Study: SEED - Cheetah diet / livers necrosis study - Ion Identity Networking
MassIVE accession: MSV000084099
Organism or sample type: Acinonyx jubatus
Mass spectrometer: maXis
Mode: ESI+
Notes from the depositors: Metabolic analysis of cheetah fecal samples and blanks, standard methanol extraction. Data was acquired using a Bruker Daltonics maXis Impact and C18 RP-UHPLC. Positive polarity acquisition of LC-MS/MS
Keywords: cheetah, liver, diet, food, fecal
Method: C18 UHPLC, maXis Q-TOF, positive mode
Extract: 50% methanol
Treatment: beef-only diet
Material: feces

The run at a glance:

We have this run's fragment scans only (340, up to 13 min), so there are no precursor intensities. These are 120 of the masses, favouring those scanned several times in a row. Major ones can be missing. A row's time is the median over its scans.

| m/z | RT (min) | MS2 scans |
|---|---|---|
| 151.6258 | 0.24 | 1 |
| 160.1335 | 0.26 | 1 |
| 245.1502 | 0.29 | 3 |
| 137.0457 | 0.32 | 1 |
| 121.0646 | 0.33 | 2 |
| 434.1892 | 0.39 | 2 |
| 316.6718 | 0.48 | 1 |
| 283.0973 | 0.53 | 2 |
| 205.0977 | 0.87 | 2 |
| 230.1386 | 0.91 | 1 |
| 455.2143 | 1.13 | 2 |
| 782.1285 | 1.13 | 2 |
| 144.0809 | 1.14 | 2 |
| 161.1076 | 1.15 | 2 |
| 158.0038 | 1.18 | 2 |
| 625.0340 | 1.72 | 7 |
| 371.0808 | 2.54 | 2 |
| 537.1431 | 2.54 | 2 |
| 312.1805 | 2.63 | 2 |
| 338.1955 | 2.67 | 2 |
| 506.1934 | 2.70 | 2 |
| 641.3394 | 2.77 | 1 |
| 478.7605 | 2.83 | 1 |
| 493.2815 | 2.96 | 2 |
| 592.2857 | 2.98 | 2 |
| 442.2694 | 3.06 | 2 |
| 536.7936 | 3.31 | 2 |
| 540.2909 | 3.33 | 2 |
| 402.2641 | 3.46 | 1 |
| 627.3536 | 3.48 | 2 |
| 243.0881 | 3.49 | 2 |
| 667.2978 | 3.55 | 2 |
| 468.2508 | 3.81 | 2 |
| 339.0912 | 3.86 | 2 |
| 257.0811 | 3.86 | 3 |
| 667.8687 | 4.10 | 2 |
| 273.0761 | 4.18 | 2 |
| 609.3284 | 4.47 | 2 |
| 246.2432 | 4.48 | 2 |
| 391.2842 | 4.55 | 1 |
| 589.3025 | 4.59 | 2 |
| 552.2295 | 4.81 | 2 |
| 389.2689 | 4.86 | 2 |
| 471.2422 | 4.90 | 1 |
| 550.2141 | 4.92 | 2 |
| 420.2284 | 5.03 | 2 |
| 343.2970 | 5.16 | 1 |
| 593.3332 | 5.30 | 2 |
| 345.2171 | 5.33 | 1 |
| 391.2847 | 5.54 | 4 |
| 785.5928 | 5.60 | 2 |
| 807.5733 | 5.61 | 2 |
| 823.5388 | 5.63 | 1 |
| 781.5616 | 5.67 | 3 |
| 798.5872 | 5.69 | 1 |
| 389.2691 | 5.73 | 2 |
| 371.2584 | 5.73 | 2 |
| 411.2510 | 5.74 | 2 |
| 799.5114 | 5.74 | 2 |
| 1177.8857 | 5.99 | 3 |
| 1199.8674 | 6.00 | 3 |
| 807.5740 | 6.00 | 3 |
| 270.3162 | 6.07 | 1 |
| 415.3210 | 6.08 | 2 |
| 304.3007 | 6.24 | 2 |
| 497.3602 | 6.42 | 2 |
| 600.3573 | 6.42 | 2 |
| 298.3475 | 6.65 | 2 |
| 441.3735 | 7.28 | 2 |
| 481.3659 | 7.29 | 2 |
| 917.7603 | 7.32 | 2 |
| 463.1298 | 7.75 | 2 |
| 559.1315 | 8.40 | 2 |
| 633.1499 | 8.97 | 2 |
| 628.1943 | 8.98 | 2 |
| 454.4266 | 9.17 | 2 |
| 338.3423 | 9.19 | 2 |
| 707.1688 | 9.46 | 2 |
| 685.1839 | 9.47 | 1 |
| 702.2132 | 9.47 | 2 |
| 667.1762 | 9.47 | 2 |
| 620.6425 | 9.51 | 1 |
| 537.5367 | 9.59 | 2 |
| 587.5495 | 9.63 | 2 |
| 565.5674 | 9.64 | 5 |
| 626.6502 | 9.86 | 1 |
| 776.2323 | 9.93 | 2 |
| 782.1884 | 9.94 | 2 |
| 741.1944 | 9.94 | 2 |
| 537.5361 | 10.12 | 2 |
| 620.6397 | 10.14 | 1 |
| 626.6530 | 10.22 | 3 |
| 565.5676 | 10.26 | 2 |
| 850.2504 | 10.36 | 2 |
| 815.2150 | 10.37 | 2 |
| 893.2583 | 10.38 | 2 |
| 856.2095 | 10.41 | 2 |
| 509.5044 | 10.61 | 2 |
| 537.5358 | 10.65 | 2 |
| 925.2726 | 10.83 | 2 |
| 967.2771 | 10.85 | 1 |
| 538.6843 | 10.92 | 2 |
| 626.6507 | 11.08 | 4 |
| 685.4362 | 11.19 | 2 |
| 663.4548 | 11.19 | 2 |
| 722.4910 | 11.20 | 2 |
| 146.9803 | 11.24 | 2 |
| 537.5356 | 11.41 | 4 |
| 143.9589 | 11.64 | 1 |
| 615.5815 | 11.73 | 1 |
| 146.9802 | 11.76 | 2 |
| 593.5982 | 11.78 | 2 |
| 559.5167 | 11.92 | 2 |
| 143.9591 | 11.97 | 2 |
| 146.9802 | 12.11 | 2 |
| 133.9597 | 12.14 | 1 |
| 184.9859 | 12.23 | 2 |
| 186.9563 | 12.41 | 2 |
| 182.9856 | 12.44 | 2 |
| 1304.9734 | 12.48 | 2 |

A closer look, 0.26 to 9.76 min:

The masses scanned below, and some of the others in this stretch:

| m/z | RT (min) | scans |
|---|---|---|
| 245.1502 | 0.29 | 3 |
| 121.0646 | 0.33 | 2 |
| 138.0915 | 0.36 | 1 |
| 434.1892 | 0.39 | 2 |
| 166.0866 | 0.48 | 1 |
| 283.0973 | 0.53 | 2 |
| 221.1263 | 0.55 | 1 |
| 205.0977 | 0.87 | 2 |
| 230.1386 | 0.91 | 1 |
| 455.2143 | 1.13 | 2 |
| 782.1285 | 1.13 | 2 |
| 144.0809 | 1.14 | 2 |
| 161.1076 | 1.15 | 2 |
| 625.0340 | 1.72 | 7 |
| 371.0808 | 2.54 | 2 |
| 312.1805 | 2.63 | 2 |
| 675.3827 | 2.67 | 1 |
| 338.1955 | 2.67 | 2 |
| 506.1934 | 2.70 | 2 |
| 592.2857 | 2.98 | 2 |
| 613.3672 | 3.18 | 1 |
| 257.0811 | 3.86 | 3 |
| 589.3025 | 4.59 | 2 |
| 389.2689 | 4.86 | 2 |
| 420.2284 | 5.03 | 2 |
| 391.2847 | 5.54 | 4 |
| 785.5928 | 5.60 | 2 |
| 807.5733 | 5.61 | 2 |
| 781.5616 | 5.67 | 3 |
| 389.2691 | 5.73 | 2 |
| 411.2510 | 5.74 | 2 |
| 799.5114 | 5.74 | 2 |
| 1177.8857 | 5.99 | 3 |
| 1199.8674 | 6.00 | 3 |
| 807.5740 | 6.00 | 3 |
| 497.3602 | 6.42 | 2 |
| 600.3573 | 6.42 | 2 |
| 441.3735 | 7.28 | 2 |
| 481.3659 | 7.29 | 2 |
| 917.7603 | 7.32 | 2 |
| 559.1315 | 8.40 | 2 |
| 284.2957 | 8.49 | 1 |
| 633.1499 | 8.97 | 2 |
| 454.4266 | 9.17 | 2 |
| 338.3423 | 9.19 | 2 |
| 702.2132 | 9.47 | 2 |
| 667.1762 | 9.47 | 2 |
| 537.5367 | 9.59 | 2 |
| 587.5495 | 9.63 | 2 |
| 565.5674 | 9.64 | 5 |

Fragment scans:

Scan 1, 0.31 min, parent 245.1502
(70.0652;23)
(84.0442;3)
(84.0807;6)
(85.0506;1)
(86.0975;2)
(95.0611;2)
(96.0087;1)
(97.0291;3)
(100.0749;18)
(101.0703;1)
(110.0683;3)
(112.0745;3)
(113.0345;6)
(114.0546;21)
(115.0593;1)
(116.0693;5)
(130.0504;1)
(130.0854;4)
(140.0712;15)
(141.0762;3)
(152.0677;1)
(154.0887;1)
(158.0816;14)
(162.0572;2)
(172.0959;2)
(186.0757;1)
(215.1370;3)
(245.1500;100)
Ion C11H21N2O4+, likely [M]+ of C11H21N2O4; structure open. Estimated probability 0.90. Likely class: Carboxylic acids and derivatives.
Peak assignments: 70.0652: C4H8N+ | 84.0442: C4H6NO+ | 84.0807: C5H10N+ | 95.0611: C5H7N2+ | 96.0087: C4H2NO2+ | 97.0291: C5H5O2+ | 100.0749: C5H10NO+ | 101.0703: C4H9N2O+ | 113.0345: C4H5N2O2+ | 114.0546: C5H8NO2+ | 130.0504: C5H8NO3+ | 130.0854: C6H12NO2+ | 140.0712: C7H10NO2+ | 158.0816: C7H12NO3+ (C4H9NO lost) | 172.0959: C8H14NO3+ (C3H7NO lost) | 186.0757: C8H12NO4+ (C3H9N lost) | 245.1500: C11H21N2O4+ precursor
Candidates for C11H21N2O4 [M]+, with the chance of each: C[N+](C)(C)C(CO)C(=O)N1CCCC1C(=O)O (in silico) 0.18 | something else 0.82

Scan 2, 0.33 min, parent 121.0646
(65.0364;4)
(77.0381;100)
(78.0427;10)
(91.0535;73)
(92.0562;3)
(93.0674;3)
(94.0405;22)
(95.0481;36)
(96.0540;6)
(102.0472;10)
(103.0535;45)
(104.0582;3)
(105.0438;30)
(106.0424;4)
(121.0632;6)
The ion is C8H9O+. Estimated probability 1.00.
Peak assignments: 77.0381: C6H5+ (C2H4O lost) | 91.0535: C7H7+ (CH2O lost) | 94.0405: C6H6O+• | 103.0535: C8H7+ (H2O lost)

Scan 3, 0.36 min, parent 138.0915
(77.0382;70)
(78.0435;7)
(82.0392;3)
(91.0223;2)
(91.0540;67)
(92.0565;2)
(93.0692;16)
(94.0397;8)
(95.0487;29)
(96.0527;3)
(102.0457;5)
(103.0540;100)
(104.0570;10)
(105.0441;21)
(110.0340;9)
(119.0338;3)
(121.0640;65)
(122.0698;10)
C8H11NO, seen as [M+H]+. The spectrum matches Tyramine, NCCc1ccc(O)cc1 (MSI level 2). Alternative with the same formula: m-Tyramine (NCCc1cccc(O)c1).
Peak assignments: 77.0382: C6H5+ (C2H7NO lost) | 91.0540: C7H7+ (CH5NO lost) | 93.0692: C7H9+ (CH3NO lost) | 95.0487: C6H7O+ (C2H5N lost) | 103.0540: C8H7+ (H2O + NH3 lost) | 121.0640: C8H9O+ (NH3 lost)

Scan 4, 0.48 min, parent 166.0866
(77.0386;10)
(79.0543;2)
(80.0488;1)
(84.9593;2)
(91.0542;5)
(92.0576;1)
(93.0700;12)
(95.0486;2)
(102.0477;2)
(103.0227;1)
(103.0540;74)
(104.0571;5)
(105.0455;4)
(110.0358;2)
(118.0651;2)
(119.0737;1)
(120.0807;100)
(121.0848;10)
[M+H]+, C9H11NO2, NC(Cc1ccccc1)C(=O)O, Phenylalanine [level 2] Stereochemistry is not determined.
Peak assignments: 79.0543: C6H7+ (piece *c1ccccc1) | 91.0542: C7H7+ benzyl/tropylium | 93.0700: C7H9+ (piece *Cc1ccccc1) | 95.0486: C6H7O+ (C3H5NO lost) | 103.0540: C8H7+ (CH5NO2 lost) | 118.0651: C8H8N+ (CH4O2 lost) | 120.0807: C8H10N+ phenylalanine immonium

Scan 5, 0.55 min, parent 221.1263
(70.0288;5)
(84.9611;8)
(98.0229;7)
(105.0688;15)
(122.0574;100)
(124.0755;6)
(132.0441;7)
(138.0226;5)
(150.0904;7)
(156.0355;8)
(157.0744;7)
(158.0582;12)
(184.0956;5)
The ion is C10H18N2NaO2+. Estimated probability 0.95.
Peak assignments: 70.0288: C3H4NO+ | 98.0229: C4H4NO2+ | 122.0574: C5H9NNaO+ (C5H9NO lost) | 124.0755: C7H10NO+ (C3H8NNaO lost) | 150.0904: C9H12NO+

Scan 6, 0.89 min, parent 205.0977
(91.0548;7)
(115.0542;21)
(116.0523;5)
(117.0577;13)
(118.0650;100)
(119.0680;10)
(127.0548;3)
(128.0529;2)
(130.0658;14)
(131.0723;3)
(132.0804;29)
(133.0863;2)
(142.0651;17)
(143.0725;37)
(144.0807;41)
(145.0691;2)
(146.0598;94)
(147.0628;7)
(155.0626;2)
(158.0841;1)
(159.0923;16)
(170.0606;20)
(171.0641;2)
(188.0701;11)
Tryptophan, C11H12N2O2, [M+H]+, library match (level 2). SMILES NC(Cc1c[nH]c2ccccc12)C(=O)O.
Peak assignments: 91.0548: C7H7+ | 115.0542: C9H7+ (C2H6N2O2 lost) | 117.0577: C8H7N+• | 118.0650: C8H8N+ (piece *c1c[nH]c2ccccc12) | 127.0548: C10H7+ (CH6N2O2 lost) | 130.0658: C9H8N+ indolylmethyl (quinolinium) | 132.0804: C9H10N+ (piece *Cc1c[nH]c2ccccc12) | 142.0651: C10H8N+ (CH5NO2 lost) | 143.0725: C10H9N+• | 144.0807: C10H10N+ (CH3NO2 lost) | 146.0598: C9H8NO+ (C2H5NO lost) | 159.0923: C10H11N2+ tryptophan immonium | 170.0606: C11H8NO+ (H2O + NH3 lost) | 188.0701: C11H10NO2+ (NH3 lost)

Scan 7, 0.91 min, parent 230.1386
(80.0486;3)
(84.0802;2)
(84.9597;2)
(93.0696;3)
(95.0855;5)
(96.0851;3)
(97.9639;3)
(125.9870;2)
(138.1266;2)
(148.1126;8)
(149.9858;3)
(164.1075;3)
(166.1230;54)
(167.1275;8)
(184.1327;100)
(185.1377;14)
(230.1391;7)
Ion C11H20NO4+, likely [M+H]+ of C11H19NO4; structure open. Estimated probability 0.98. Likely class: Carboxylic acids and derivatives.
Peak assignments: 95.0855: C7H11+ | 148.1126: C10H14N+ | 166.1230: C10H16NO+ (CH2O2 + H2O lost) | 184.1327: C10H18NO2+ (CH2O2 lost) | 230.1391: C11H20NO4+ precursor

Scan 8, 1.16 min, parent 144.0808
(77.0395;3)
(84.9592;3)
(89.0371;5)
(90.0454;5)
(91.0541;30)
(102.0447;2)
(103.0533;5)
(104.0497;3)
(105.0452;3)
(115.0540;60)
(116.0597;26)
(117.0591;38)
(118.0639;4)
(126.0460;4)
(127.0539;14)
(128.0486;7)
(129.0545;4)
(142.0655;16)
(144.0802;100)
The ion is C10H10N+. Estimated probability 1.00. Likely class: Indoles and derivatives.
Peak assignments: 77.0395: C6H5+ (C4H5N lost) | 91.0541: C7H7+ (C3H3N lost) | 103.0533: C8H7+ (C2H3N lost) | 104.0497: C7H6N+ (C3H4 lost) | 115.0540: C9H7+ (CH3N lost) | 127.0539: C10H7+ (NH3 lost) | 128.0486: C9H6N+ (CH4 lost) | 144.0802: C10H10N+ precursor

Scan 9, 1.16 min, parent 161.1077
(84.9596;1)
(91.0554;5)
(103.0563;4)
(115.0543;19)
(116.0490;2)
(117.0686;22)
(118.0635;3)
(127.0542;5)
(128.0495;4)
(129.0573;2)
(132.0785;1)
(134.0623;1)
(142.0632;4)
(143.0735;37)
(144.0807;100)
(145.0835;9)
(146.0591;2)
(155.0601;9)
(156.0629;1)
[M+H]+ of C10H12N2, probably Tryptamine, NCCc1c[nH]c2ccccc12. Estimated probability 0.83.
Peak assignments: 115.0543: C9H7+ (CH6N2 lost) | 143.0735: C10H9N+• | 144.0807: C10H10N+ (NH3 lost)
Candidates for C10H12N2 [M+H]+, with the chance of each: Tryptamine, NCCc1c[nH]c2ccccc12 0.83 | something else 0.17

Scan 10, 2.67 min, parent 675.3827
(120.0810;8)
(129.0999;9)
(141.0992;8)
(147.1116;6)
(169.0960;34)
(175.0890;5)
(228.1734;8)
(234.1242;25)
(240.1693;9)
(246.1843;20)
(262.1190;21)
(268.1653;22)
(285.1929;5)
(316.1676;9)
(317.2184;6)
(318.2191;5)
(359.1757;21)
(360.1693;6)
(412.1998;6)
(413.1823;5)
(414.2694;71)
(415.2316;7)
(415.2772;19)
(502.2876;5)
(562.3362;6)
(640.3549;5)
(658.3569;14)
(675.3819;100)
Ion C32H51N8O8+, likely [M+H]+ of C32H50N8O8; structure open. Estimated probability 0.95. Likely class: Carboxylic acids and derivatives.
Peak assignments: 120.0810: C8H10N+ | 169.0960: C6H11N5O+• | 234.1242: C12H16N3O2+ | 240.1693: C10H20N6O+• | 246.1843: C16H24NO+ | 262.1190: C13H16N3O3+ | 268.1653: C13H22N3O3+ | 285.1929: C13H25N4O3+ | 359.1757: C23H23N2O2+ | 413.1823: C21H25N4O5+ | 502.2876: C22H40N5O8+ | 658.3569: C32H48N7O8+ (NH3 lost) | 675.3819: C32H51N8O8+ precursor
Candidates for C32H50N8O8 [M+H]+, with the chance of each: CC(NC(=O)C1CCCN1C(=O)C(Cc1ccccc1)NC(=O)C(N)CC(N)=O)C(=O)NC(C(=O)NC(CCCCN)C(=O)O)C(C)C (in silico) 0.22 | something else 0.78

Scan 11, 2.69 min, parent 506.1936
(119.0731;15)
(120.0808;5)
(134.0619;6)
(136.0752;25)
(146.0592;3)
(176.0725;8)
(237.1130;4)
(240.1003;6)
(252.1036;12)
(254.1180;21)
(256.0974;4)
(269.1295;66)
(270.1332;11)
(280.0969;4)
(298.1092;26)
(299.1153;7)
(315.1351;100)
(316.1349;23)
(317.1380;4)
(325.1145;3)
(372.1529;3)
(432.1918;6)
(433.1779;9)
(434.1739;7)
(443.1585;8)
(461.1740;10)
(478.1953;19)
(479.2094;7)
Ion C27H28N3O7+, likely [M+H]+ of C27H27N3O7; structure open. Estimated probability 0.99.
Peak assignments: 119.0731: C8H9N+• | 120.0808: C8H10N+ | 136.0752: C8H10NO+ | 254.1180: C16H16NO2+ | 269.1295: C16H17N2O2+ | 298.1092: C20H14N2O+• | 315.1351: C17H19N2O4+ | 432.1918: C25H26N3O4+ (C2H2O3 lost) | 443.1585: C26H23N2O5+ (CH5NO2 lost) | 478.1953: C26H28N3O6+ (CO lost)
Candidates for C27H27N3O7 [M+H]+, with the chance of each: NC1Cc2ccc(O)c(c2)Oc2ccc(cc2)CC(C(=O)O)NC(=O)C(Cc2ccc(O)cc2)NC1=O (in silico) 0.14 | NC1Cc2ccc(cc2)Oc2cc(ccc2O)CC(C(=O)O)N=C(O)C(Cc2ccc(O)cc2)N=C1O (in silico) 0.03 | something else 0.83

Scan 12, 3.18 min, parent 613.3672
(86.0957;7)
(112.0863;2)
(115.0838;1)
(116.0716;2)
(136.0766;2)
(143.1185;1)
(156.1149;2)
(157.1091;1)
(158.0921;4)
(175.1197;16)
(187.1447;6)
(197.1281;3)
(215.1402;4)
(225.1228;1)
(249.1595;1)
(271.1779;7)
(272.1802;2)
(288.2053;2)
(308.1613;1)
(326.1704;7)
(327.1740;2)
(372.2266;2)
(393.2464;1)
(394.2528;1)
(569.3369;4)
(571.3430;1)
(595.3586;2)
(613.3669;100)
Ion C27H49N8O8+, likely [M+H]+ of C27H48N8O8; structure open. Estimated probability 0.94. Likely class: Polypeptides.
Peak assignments: 86.0957: C5H12N+ | 112.0863: C5H10N3+ | 136.0766: C8H10NO+ | 143.1185: C7H15N2O+ | 157.1091: C6H13N4O+ | 158.0921: C6H12N3O2+ | 175.1197: C6H15N4O2+ | 187.1447: C9H19N2O2+ | 197.1281: C10H17N2O2+ | 225.1228: C11H17N2O3+ | 249.1595: C14H21N2O2+ | 326.1704: C15H24N3O5+ | 393.2464: C15H33N6O6+ | 571.3430: C26H47N6O8+ (CH2N2 lost) | 595.3586: C27H47N8O7+ (H2O lost) | 613.3669: C27H49N8O8+ precursor

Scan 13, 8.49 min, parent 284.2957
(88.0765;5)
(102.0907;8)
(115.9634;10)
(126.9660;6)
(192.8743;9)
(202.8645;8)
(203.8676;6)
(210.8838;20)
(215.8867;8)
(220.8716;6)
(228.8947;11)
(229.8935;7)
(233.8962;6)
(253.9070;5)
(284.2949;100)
Likely inorganic or metal-containing ion. Estimated probability 0.80.

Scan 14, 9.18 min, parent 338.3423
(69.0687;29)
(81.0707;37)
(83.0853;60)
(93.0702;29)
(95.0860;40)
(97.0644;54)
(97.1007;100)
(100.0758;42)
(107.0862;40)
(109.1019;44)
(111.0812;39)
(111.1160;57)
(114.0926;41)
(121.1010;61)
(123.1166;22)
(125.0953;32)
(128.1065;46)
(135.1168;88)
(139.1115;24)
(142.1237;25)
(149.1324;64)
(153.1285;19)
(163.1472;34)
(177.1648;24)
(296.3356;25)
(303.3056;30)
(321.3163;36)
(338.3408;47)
Tentatively the lipid FA 22:1 amide (C22H43NO, [M+H]+). Estimated probability 0.50.
Peak assignments: 81.0707: C6H9+ | 83.0853: C6H11+ | 93.0702: C7H9+ | 95.0860: C7H11+ | 97.0644: C6H9O+ | 97.1007: C7H13+ | 100.0758: C5H10NO+ | 107.0862: C8H11+ | 109.1019: C8H13+ | 111.0812: C7H11O+ | 111.1160: C8H15+ | 121.1010: C9H13+ | 123.1166: C9H15+ | 125.0953: C8H13O+ | 128.1065: C7H14NO+ | 135.1168: C10H15+ | 139.1115: C9H15O+ | 149.1324: C11H17+ | 163.1472: C12H19+ | 303.3056: C22H39+ (H2O + NH3 lost) | 321.3163: C22H41O+ (NH3 lost) | 338.3408: C22H44NO+ precursor

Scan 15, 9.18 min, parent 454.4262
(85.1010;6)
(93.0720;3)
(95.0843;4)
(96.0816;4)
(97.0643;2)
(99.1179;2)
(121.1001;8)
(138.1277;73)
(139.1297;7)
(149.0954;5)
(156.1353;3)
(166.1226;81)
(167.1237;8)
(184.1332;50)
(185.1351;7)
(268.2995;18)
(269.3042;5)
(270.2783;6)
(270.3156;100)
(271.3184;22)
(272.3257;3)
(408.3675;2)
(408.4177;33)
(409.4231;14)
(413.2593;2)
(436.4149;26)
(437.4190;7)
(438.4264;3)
Tentatively 10-(octadecylamino)-10-oxodecanoic acid, CCCCCCCCCCCCCCCCCCNC(=O)CCCCCCCCC(=O)O or a related isomer (C28H55NO3, [M+H]+). Estimated probability 0.69.
Peak assignments: 85.1010: C6H13+ | 96.0816: C6H10N+ | 138.1277: C9H16N+ | 149.0954: C10H13O+ | 166.1226: C10H16NO+ | 184.1332: C10H18NO2+ | 268.2995: C18H38N+ | 270.2783: C17H36NO+ | 270.3156: C18H40N+ | 436.4149: C28H54NO2+ (H2O lost)

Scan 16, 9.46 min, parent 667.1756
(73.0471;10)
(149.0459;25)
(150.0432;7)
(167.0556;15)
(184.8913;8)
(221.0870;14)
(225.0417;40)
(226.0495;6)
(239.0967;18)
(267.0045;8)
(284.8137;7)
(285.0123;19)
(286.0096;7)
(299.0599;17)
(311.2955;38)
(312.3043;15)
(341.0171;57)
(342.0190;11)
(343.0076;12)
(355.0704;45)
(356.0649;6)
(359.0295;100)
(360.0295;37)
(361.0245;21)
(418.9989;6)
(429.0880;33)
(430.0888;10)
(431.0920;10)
Likely siloxane background ion. Estimated probability 0.95.

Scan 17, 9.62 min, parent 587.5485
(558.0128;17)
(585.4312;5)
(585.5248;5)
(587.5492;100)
The ion is C36H72N2NaO2+. This ion alone may not settle the call.

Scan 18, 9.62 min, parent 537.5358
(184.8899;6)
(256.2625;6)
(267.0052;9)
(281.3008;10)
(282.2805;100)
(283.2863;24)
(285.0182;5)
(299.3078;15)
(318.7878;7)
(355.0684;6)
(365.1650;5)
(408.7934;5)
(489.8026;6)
The ion is C34H69N2O2+. A better scan would help confirm this.

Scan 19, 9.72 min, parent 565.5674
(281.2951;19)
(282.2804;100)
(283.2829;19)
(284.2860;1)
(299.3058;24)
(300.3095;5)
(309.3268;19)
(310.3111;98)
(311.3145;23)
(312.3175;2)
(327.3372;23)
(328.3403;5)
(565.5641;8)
The ion is C36H73N2O2+. Estimated probability 1.00. Likely class: Fatty Acyls.
Peak assignments: 281.2951: C18H37N2+ | 299.3058: C18H39N2O+ | 309.3268: C20H41N2+ | 310.3111: C20H40NO+ | 327.3372: C20H43N2O+ | 565.5641: C36H73N2O2+ precursor

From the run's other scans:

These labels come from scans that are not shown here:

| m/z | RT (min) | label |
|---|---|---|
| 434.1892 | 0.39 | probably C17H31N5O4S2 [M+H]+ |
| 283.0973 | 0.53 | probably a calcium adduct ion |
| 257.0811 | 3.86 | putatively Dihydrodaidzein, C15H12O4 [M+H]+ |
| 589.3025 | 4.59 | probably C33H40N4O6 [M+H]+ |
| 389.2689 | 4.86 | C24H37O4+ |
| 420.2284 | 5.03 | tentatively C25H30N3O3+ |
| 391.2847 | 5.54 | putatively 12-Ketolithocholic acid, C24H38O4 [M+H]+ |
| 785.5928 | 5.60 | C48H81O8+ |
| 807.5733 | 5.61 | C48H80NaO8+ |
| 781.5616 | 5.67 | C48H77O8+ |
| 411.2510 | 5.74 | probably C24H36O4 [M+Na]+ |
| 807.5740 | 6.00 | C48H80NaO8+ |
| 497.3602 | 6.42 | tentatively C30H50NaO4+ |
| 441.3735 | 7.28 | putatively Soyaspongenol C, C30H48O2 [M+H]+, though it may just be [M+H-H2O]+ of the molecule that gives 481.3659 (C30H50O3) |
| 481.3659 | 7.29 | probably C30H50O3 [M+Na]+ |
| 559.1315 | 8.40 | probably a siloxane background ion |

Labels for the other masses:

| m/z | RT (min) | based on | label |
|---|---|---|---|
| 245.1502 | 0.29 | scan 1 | probably C11H21N2O4 [M]+ |
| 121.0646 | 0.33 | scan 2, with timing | probably [M+H-NH3]+ of the molecule that gives 138.0915 (putatively Tyramine or an isomer) |
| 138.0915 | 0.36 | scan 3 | putatively Tyramine or an isomer, C8H11NO [M+H]+ |
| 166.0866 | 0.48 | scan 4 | putatively Phenylalanine, C9H11NO2 [M+H]+ |
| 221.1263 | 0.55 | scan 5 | C10H18N2NaO2+ |
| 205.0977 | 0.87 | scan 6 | putatively Tryptophan, C11H12N2O2 [M+H]+ |
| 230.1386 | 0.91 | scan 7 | probably C11H19NO4 [M+H]+ |
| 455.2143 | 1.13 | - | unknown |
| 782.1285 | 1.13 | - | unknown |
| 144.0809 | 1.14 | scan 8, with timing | probably [M+H-NH3]+ of the molecule that gives 161.1076 (likely Tryptamine) |
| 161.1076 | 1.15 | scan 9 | likely Tryptamine, C10H12N2 [M+H]+ |
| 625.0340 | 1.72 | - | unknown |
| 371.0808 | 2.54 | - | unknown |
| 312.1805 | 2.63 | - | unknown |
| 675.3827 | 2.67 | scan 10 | probably C32H50N8O8 [M+H]+ |
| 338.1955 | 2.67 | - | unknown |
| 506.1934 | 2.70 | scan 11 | probably C27H27N3O7 [M+H]+ |
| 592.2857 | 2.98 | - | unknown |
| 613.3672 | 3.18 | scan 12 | probably C27H48N8O8 [M+H]+ |
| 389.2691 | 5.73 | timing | probably [M+H]+ of the molecule that gives 411.2510 (C24H36O4) |
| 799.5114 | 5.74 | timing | probably [2M+Na]+ of the molecule that gives 411.2510 (C24H36O4) |
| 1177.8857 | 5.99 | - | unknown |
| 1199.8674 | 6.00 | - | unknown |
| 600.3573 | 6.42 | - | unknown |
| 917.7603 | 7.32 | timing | probably [2M+H]+ of the molecule that gives 481.3659 (C30H50O3) |
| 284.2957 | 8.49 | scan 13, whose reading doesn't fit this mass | unknown |
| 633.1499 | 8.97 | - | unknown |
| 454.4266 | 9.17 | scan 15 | tentatively 10-(octadecylamino)-10-oxodecanoic acid or an isomer, C28H55NO3 [M+H]+, usually a lab contaminant |
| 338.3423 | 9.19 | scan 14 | tentatively FA 22:1 amide, C22H43NO [M+H]+, usually a lab contaminant |
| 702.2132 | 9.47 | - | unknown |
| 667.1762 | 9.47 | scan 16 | probably a siloxane background ion |
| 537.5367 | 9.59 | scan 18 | probably C34H69N2O2+ |
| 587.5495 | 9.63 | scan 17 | probably C36H72N2NaO2+ |
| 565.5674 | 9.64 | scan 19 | C36H73N2O2+ |

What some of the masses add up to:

- At 0.36 min, 2 masses probably come from one molecule, putatively Tyramine or an isomer (C8H11NO): 138.0915 [M+H]+ and 121.0646 [M+H-NH3]+.
- At 1.15 min, 2 masses probably come from one molecule, likely Tryptamine (C10H12N2): 161.1076 [M+H]+ and 144.0809 [M+H-NH3]+.
- At 5.74 min, 3 masses probably come from one molecule, C24H36O4: 411.2510 [M+Na]+, 389.2691 [M+H]+ and 799.5114 [2M+Na]+.
- At 7.29 min, 2 masses probably come from one molecule, C30H50O3: 481.3659 [M+Na]+ and 917.7603 [2M+H]+.